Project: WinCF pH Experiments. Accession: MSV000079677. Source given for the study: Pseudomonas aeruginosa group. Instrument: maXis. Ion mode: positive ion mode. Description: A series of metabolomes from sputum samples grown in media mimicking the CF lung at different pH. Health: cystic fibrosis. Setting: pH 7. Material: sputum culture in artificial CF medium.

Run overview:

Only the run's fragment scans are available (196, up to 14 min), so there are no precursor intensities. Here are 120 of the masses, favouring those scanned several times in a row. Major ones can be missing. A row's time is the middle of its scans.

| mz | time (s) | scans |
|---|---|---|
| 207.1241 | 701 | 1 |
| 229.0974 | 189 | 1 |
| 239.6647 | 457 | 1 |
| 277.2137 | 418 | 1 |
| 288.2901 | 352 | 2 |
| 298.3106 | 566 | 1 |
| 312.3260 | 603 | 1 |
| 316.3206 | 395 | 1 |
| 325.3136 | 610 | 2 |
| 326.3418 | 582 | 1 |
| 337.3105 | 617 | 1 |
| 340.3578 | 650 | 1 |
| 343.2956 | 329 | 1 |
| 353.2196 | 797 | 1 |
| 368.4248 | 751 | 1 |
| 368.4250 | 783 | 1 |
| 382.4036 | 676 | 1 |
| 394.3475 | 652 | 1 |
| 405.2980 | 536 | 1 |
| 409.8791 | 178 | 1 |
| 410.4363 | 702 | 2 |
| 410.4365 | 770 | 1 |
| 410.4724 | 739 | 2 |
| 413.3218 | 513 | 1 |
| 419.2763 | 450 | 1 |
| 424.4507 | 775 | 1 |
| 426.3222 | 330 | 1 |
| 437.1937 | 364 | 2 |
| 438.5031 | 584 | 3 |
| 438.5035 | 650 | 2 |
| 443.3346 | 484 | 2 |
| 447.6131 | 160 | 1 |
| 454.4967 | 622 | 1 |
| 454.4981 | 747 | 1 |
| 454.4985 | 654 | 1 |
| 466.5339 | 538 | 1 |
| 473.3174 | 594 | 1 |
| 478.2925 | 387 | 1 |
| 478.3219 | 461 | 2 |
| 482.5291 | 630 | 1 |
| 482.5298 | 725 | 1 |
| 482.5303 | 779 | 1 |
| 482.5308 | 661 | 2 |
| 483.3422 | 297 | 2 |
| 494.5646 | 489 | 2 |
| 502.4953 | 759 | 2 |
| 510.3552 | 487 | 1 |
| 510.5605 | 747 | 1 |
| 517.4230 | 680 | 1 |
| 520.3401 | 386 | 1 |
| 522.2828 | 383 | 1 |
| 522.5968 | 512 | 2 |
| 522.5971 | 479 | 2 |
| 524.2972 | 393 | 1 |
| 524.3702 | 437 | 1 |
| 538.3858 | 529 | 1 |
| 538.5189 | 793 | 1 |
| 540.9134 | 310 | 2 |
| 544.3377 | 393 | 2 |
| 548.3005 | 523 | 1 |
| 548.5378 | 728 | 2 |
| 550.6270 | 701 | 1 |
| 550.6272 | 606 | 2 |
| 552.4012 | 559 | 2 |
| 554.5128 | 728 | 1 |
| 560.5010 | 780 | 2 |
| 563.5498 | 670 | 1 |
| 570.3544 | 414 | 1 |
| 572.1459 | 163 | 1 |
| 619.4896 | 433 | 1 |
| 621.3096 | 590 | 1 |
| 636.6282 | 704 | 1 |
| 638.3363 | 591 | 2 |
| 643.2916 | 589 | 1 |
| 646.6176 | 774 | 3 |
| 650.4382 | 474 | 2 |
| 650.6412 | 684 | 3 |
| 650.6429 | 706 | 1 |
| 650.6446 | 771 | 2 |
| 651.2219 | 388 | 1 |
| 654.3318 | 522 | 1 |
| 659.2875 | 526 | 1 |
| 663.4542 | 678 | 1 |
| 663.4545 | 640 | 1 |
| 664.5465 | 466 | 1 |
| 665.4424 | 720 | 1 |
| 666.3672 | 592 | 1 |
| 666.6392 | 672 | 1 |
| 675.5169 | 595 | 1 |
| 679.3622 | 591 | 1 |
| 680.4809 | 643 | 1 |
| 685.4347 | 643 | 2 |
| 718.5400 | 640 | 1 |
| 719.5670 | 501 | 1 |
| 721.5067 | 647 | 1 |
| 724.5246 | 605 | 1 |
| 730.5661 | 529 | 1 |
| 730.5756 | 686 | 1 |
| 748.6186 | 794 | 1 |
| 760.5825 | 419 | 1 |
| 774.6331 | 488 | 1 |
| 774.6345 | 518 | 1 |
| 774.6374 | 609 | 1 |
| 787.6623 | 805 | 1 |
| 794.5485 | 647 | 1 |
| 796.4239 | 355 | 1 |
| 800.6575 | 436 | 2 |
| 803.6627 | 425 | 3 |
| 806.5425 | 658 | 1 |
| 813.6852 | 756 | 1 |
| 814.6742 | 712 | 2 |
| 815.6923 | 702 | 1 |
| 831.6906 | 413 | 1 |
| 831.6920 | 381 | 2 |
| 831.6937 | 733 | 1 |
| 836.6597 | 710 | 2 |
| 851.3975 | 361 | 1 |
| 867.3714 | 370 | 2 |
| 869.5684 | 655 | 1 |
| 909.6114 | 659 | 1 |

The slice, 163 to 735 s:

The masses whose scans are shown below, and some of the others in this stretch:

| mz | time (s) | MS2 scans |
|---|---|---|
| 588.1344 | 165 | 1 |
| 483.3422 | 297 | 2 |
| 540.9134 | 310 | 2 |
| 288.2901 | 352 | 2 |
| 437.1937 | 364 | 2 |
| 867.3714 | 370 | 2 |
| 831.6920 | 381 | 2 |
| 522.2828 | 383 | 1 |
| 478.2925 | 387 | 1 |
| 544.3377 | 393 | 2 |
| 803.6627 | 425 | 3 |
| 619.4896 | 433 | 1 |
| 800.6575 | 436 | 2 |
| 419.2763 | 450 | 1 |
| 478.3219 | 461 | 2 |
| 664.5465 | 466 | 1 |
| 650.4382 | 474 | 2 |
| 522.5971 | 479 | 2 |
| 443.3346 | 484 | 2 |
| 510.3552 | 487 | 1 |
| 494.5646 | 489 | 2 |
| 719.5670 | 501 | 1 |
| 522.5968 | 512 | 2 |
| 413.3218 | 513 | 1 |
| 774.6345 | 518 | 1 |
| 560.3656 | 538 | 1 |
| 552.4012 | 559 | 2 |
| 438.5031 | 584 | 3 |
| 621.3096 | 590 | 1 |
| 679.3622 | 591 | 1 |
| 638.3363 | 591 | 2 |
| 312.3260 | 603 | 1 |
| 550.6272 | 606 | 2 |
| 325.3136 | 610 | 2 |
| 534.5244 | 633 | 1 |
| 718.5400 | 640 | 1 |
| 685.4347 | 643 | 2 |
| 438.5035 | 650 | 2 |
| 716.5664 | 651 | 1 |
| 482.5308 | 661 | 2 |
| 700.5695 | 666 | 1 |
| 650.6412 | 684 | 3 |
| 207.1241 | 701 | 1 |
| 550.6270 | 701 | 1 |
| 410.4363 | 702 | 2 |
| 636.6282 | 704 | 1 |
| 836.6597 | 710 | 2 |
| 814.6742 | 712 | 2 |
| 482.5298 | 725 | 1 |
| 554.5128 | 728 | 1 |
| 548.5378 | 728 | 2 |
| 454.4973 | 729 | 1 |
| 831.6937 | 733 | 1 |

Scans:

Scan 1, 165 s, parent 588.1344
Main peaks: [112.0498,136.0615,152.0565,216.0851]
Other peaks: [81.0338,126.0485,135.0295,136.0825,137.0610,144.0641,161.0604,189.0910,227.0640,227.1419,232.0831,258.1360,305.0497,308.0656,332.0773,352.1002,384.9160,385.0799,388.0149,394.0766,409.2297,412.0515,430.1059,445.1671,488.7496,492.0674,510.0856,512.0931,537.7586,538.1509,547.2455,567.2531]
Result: Precursor loses C6H6 to 510.0856. Small ions: 112.0498 C4H6N3O+, 81.0338 C5H5O+. Formula: undetermined. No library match.

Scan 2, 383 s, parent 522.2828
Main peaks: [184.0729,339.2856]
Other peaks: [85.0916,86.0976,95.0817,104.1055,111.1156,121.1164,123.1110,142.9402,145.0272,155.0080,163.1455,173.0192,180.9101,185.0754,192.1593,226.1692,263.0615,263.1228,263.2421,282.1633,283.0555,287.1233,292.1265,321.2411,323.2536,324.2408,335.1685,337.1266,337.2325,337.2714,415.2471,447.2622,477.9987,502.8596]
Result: Ion formula probably C24H45NO9P+. Class: Glycerophospholipids.
Peak formulas, by exact mass: 111.1156: C8H15+ | 145.0272: C9H5O2+ | 184.0729: C5H15NO4P+ | 192.1593: C9H22NO3+ | 287.1233: C10H24O7P+ | 321.2411: C20H33O3+ | 337.2714: C21H37O3+

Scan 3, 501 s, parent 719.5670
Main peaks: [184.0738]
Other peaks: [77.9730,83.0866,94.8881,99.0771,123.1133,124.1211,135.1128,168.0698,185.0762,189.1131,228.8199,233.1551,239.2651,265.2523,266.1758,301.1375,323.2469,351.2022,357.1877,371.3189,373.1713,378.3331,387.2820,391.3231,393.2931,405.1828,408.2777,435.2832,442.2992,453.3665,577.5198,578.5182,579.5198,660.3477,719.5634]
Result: Ion formula probably C39H80N2O7P+. This ion alone may not settle the call.
Peak formulas, by exact mass: 184.0738: C5H15NO4P+ | 719.5634: C39H80N2O7P+ (precursor)

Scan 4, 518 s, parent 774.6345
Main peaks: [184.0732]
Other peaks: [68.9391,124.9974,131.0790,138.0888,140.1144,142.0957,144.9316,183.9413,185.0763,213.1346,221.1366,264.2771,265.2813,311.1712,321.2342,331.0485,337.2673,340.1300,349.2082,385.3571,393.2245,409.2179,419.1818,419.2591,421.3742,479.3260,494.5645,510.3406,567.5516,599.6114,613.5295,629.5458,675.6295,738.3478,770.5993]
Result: ether phosphatidylcholine; PC O-36:1; C44H88NO7P; [M+H]+.
Peak formulas, by exact mass: 184.0732: C5H15NO4P+ | 494.5645: C34H72N+ | 599.6114: C42H79O+ | 613.5295: C37H74O4P+ | 629.5458: C41H73O4+ | 675.6295: C44H83O4+

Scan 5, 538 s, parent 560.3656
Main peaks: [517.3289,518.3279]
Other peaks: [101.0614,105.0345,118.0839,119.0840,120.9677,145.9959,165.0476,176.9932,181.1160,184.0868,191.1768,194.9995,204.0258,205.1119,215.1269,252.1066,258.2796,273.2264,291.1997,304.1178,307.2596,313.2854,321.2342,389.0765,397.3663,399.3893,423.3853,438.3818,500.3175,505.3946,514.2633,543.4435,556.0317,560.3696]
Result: A weak lead: LPE 22:0, C27H56NO7P, [M+Na]+. This scan alone may not settle the call.
Peak formulas, by exact mass: 120.9677: C2H2O4P+ | 176.9932: C3H7NaO5P+ | 215.1269: C11H19O4+ | 258.2796: C16H36NO+ | 307.2596: C18H36NaO2+ | 397.3663: C25H49O3+ | 517.3289: C25H51NaO7P+ (C2H5N lost) | 560.3696: C27H56NNaO7P+ (precursor)

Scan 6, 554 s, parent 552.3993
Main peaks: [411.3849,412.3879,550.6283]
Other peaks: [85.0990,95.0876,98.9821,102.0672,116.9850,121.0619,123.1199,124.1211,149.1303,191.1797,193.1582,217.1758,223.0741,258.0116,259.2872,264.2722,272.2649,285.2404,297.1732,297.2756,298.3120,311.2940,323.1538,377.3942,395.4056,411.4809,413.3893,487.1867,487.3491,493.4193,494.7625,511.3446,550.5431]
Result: Level 3: LPE 23:0 | C28H58NO7P | [M+H]+.
Peak formulas, by exact mass: 191.1797: C14H23+ | 193.1582: C13H21O+ | 285.2404: C17H33O3+ | 298.3120: C19H40NO+ | 311.2940: C20H39O2+ | 411.3849: C26H51O3+

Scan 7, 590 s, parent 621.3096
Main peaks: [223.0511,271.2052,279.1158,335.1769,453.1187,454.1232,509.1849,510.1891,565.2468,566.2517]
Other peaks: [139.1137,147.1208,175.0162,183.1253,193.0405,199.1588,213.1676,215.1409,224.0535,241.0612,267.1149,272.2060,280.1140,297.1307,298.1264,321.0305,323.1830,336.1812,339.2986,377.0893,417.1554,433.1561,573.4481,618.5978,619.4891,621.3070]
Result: C33H51O7P2+; most likely C33H50O7P2 as [M+H]+. No structure assigned.
Candidates for C33H50O7P2 [M+H]+, with the chance of each: 0.11 CC(C)(C)c1ccc(OP2OCC3(CO2)COP(=O)(Oc2ccc(C(C)(C)C)cc2C(C)(C)C)OC3)c(C(C)(C)C)c1 | 0.89 something else
Peak formulas, by exact mass: 175.0162: C6H8O4P+ | 223.0511: C11H12O3P+ | 241.0612: C11H14O4P+ | 271.2052: C19H27O+ | 377.0893: C15H23O7P2+ | 433.1561: C19H31O7P2+ | 509.1849: C25H35O7P2+ | 565.2468: C29H43O7P2+ (C4H8 lost) | 566.2517: C29H44O7P2+• | 621.3070: C33H51O7P2+ (precursor)

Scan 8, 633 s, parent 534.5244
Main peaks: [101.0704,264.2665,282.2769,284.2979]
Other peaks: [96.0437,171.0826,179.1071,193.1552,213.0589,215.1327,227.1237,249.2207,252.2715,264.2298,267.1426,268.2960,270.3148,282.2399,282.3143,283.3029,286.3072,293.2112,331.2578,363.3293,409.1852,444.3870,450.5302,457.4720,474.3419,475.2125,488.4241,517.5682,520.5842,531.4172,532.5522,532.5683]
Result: Level 3: Cer 18:1;O2/17:0 | C35H69NO3 | [M+H-H2O]+.
Peak formulas, by exact mass: 96.0437: C5H6NO+ | 179.1071: C11H15O2+ | 249.2207: C17H29O+ | 264.2665: C18H34N+ | 270.3148: C18H40N+ | 282.2769: C18H36NO+ | 282.3143: C19H40N+

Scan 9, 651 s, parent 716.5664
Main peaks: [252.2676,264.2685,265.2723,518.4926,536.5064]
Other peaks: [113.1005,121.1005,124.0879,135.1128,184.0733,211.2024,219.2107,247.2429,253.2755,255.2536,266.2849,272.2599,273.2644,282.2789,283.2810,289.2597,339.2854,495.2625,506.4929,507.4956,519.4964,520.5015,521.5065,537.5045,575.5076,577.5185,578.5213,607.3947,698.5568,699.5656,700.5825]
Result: C40H78NO9+; most likely C40H77NO9 as [M+H]+. No structure assigned.
Peak formulas, by exact mass: 121.1005: C9H13+ | 247.2429: C18H31+ | 252.2676: C17H34N+ | 264.2685: C18H34N+ | 266.2849: C18H36N+ | 272.2599: C16H34NO2+ | 282.2789: C18H36NO+ | 506.4929: C33H64NO2+ | 518.4926: C34H64NO2+ | 520.5015: C38H64+• | 536.5064: C34H66NO3+ | 537.5045: C38H65O+ | 577.5185: C37H69O4+ | 698.5568: C40H76NO8+ (H2O lost)

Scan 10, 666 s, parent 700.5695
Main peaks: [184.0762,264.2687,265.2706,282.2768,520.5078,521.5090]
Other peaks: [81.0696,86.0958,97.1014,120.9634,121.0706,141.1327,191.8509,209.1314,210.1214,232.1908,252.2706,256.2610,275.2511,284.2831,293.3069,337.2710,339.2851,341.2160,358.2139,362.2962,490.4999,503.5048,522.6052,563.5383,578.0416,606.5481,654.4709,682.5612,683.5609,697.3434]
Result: [M+H]+ of HexCer 18:1;O2/16:0, C40H77NO8 (rule-based lipid annotation).
Peak formulas, by exact mass: 81.0696: C6H9+ | 97.1014: C7H13+ | 209.1314: C16H17+ | 232.1908: C12H26NO3+ | 264.2687: C18H34N+ | 341.2160: C15H33O8+ | 490.4999: C33H64NO+ | 520.5078: C34H66NO2+ | 521.5090: C38H65+ | 563.5383: C37H71O3+ | 606.5481: C38H72NO4+ (C2H6O4 lost) | 682.5612: C40H76NO7+ (H2O lost)

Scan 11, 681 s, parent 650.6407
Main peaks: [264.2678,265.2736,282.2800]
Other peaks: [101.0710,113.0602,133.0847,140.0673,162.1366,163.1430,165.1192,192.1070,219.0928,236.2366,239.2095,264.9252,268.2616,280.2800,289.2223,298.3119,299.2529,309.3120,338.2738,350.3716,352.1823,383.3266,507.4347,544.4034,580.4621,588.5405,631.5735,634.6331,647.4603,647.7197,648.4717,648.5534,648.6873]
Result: ceramide; Cer 18:1;O2/24:0; C42H83NO3; [M+H]+. Double-bond positions are not determined.
Peak formulas, by exact mass: 113.0602: C6H9O2+ | 236.2366: C16H30N+ | 264.2678: C18H34N+ | 268.2616: C17H34NO+ | 282.2800: C18H36NO+ | 298.3119: C19H40NO+

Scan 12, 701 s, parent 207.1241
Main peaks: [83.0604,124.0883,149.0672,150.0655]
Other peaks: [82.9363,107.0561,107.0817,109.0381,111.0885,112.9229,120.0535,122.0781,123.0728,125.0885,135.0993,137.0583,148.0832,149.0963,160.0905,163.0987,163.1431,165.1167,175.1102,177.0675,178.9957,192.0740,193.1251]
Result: Ion formula probably C10H15N4O+. This ion alone may not settle the call.

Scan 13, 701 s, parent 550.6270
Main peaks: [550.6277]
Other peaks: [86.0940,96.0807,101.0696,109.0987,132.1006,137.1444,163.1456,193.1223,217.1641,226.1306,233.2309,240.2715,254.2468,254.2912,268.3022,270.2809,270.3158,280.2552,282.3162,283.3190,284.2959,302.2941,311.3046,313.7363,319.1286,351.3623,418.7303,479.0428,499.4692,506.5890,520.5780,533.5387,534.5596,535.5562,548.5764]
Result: Ion formula probably C38H80N+. This scan alone may not settle the call.

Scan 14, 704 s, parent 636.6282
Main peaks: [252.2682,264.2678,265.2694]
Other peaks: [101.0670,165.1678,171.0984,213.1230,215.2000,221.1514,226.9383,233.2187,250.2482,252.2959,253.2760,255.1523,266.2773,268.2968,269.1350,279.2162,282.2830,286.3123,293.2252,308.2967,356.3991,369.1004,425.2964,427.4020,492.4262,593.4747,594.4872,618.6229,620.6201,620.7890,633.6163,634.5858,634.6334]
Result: C41H82NO3+; most likely C41H81NO3 as [M+H]+. No structure assigned. Class: Sphingolipids.
Peak formulas, by exact mass: 215.2000: C13H27O2+ | 252.2682: C17H34N+ | 264.2678: C18H34N+

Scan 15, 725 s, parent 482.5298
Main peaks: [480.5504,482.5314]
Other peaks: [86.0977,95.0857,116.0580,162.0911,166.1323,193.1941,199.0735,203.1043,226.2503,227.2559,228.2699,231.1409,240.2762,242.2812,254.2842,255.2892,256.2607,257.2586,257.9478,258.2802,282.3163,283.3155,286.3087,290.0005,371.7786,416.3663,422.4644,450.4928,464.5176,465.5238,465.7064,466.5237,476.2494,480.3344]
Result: Ion formula C32H68NO+; adduct and structure open. This scan alone may not settle the call.

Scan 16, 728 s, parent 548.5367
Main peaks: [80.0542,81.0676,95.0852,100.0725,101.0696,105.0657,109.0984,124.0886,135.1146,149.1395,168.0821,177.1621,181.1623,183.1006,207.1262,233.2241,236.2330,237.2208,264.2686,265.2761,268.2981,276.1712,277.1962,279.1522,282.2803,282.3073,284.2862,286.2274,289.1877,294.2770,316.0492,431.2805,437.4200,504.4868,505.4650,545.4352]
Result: Ion formula probably C36H70NO2+. This scan alone may not settle the call.

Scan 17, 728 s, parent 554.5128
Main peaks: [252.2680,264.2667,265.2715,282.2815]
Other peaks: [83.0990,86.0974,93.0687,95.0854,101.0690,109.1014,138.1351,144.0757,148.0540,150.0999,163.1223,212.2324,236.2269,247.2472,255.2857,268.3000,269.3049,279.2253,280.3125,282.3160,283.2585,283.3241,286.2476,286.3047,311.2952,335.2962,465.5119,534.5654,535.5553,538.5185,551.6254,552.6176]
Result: Probably Cer 34:1;O3, C34H67NO4, as [M+H]+.

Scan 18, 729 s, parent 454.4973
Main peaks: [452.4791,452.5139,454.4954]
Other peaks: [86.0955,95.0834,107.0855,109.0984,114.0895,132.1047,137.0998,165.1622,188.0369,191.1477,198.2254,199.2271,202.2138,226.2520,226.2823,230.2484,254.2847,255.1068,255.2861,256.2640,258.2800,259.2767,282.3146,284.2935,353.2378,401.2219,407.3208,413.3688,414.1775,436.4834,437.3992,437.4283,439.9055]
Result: Ion formula probably C30H64NO+.

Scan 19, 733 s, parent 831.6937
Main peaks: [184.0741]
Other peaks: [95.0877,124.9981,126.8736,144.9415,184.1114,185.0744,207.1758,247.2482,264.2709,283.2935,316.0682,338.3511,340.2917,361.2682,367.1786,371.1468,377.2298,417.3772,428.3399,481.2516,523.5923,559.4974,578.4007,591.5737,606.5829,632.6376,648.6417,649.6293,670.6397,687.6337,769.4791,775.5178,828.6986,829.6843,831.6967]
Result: Probably SM 42:1;O3, C47H95N2O7P, as [M+H]+.
Peak formulas, by exact mass: 124.9981: C4HN2O3+ | 184.0741: C5H15NO4P+ | 184.1114: C13H14N+ | 523.5923: C35H75N2+ | 559.4974: C32H68N2O3P+ | 606.5829: C39H76NO3+ | 648.6417: C46H82N+ | 649.6293: C46H81O+ | 831.6967: C47H96N2O7P+ (precursor)

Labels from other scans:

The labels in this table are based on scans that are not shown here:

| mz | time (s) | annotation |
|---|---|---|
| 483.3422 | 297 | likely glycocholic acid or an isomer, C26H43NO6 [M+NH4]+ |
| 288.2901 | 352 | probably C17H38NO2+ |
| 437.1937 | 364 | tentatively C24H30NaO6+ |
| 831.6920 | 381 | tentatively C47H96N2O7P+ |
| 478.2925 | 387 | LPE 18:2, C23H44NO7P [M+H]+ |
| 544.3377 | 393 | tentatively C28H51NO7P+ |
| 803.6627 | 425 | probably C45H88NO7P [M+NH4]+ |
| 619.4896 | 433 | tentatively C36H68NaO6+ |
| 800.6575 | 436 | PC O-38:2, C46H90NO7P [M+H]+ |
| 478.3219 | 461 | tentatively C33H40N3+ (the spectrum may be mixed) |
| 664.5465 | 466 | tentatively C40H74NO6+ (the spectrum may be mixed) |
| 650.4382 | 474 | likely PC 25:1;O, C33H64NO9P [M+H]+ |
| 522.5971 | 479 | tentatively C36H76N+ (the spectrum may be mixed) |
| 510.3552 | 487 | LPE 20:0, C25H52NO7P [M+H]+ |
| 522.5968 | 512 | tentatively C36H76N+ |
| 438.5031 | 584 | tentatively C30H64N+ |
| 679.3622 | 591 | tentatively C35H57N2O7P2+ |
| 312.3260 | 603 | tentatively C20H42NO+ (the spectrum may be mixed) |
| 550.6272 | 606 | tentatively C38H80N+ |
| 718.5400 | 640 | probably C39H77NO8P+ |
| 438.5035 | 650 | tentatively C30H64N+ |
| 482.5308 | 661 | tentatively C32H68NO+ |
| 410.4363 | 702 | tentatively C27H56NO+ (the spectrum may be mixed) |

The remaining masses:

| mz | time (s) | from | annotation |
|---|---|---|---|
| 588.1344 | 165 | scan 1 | unlabelled |
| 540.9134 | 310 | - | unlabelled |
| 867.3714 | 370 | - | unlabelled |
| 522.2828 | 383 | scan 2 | tentatively C24H45NO9P+ |
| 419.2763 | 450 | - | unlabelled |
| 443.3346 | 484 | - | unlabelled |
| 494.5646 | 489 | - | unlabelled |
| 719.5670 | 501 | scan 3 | tentatively C39H80N2O7P+ |
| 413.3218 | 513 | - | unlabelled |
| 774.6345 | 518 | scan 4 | PC O-36:1, C44H88NO7P [M+H]+ |
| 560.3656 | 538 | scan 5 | tentatively LPE 22:0, C27H56NO7P [M+Na]+ |
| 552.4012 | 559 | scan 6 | LPE 23:0, C28H58NO7P [M+H]+ |
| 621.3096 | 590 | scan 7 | probably C33H50O7P2 [M+H]+ |
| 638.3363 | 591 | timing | probably [M+NH4]+ of the molecule that gives 621.3096 (C33H50O7P2) |
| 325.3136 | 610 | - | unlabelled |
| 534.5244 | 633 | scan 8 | Cer 18:1;O2/17:0, C35H69NO3 [M+H-H2O]+ |
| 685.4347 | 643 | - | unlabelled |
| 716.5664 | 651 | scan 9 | probably C40H77NO9 [M+H]+ |
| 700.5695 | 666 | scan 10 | HexCer 18:1;O2/16:0, C40H77NO8 [M+H]+ |
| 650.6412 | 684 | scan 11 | Cer 18:1;O2/24:0, C42H83NO3 [M+H]+ |
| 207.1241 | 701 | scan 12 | tentatively C10H15N4O+ |
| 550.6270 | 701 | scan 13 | tentatively C38H80N+ |
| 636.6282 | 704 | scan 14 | probably C41H81NO3 [M+H]+ |
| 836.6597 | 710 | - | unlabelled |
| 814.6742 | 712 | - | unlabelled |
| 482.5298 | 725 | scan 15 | probably C32H68NO+ |
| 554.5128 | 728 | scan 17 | likely Cer 34:1;O3, C34H67NO4 [M+H]+ |
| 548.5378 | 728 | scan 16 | tentatively C36H70NO2+ |
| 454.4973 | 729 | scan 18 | tentatively C30H64NO+ |
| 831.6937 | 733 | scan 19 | likely SM 42:1;O3, C47H95N2O7P [M+H]+ |

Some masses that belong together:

- At 590 s, 2 masses probably come from one molecule, C33H50O7P2: 621.3096 [M+H]+ and 638.3363 [M+NH4]+.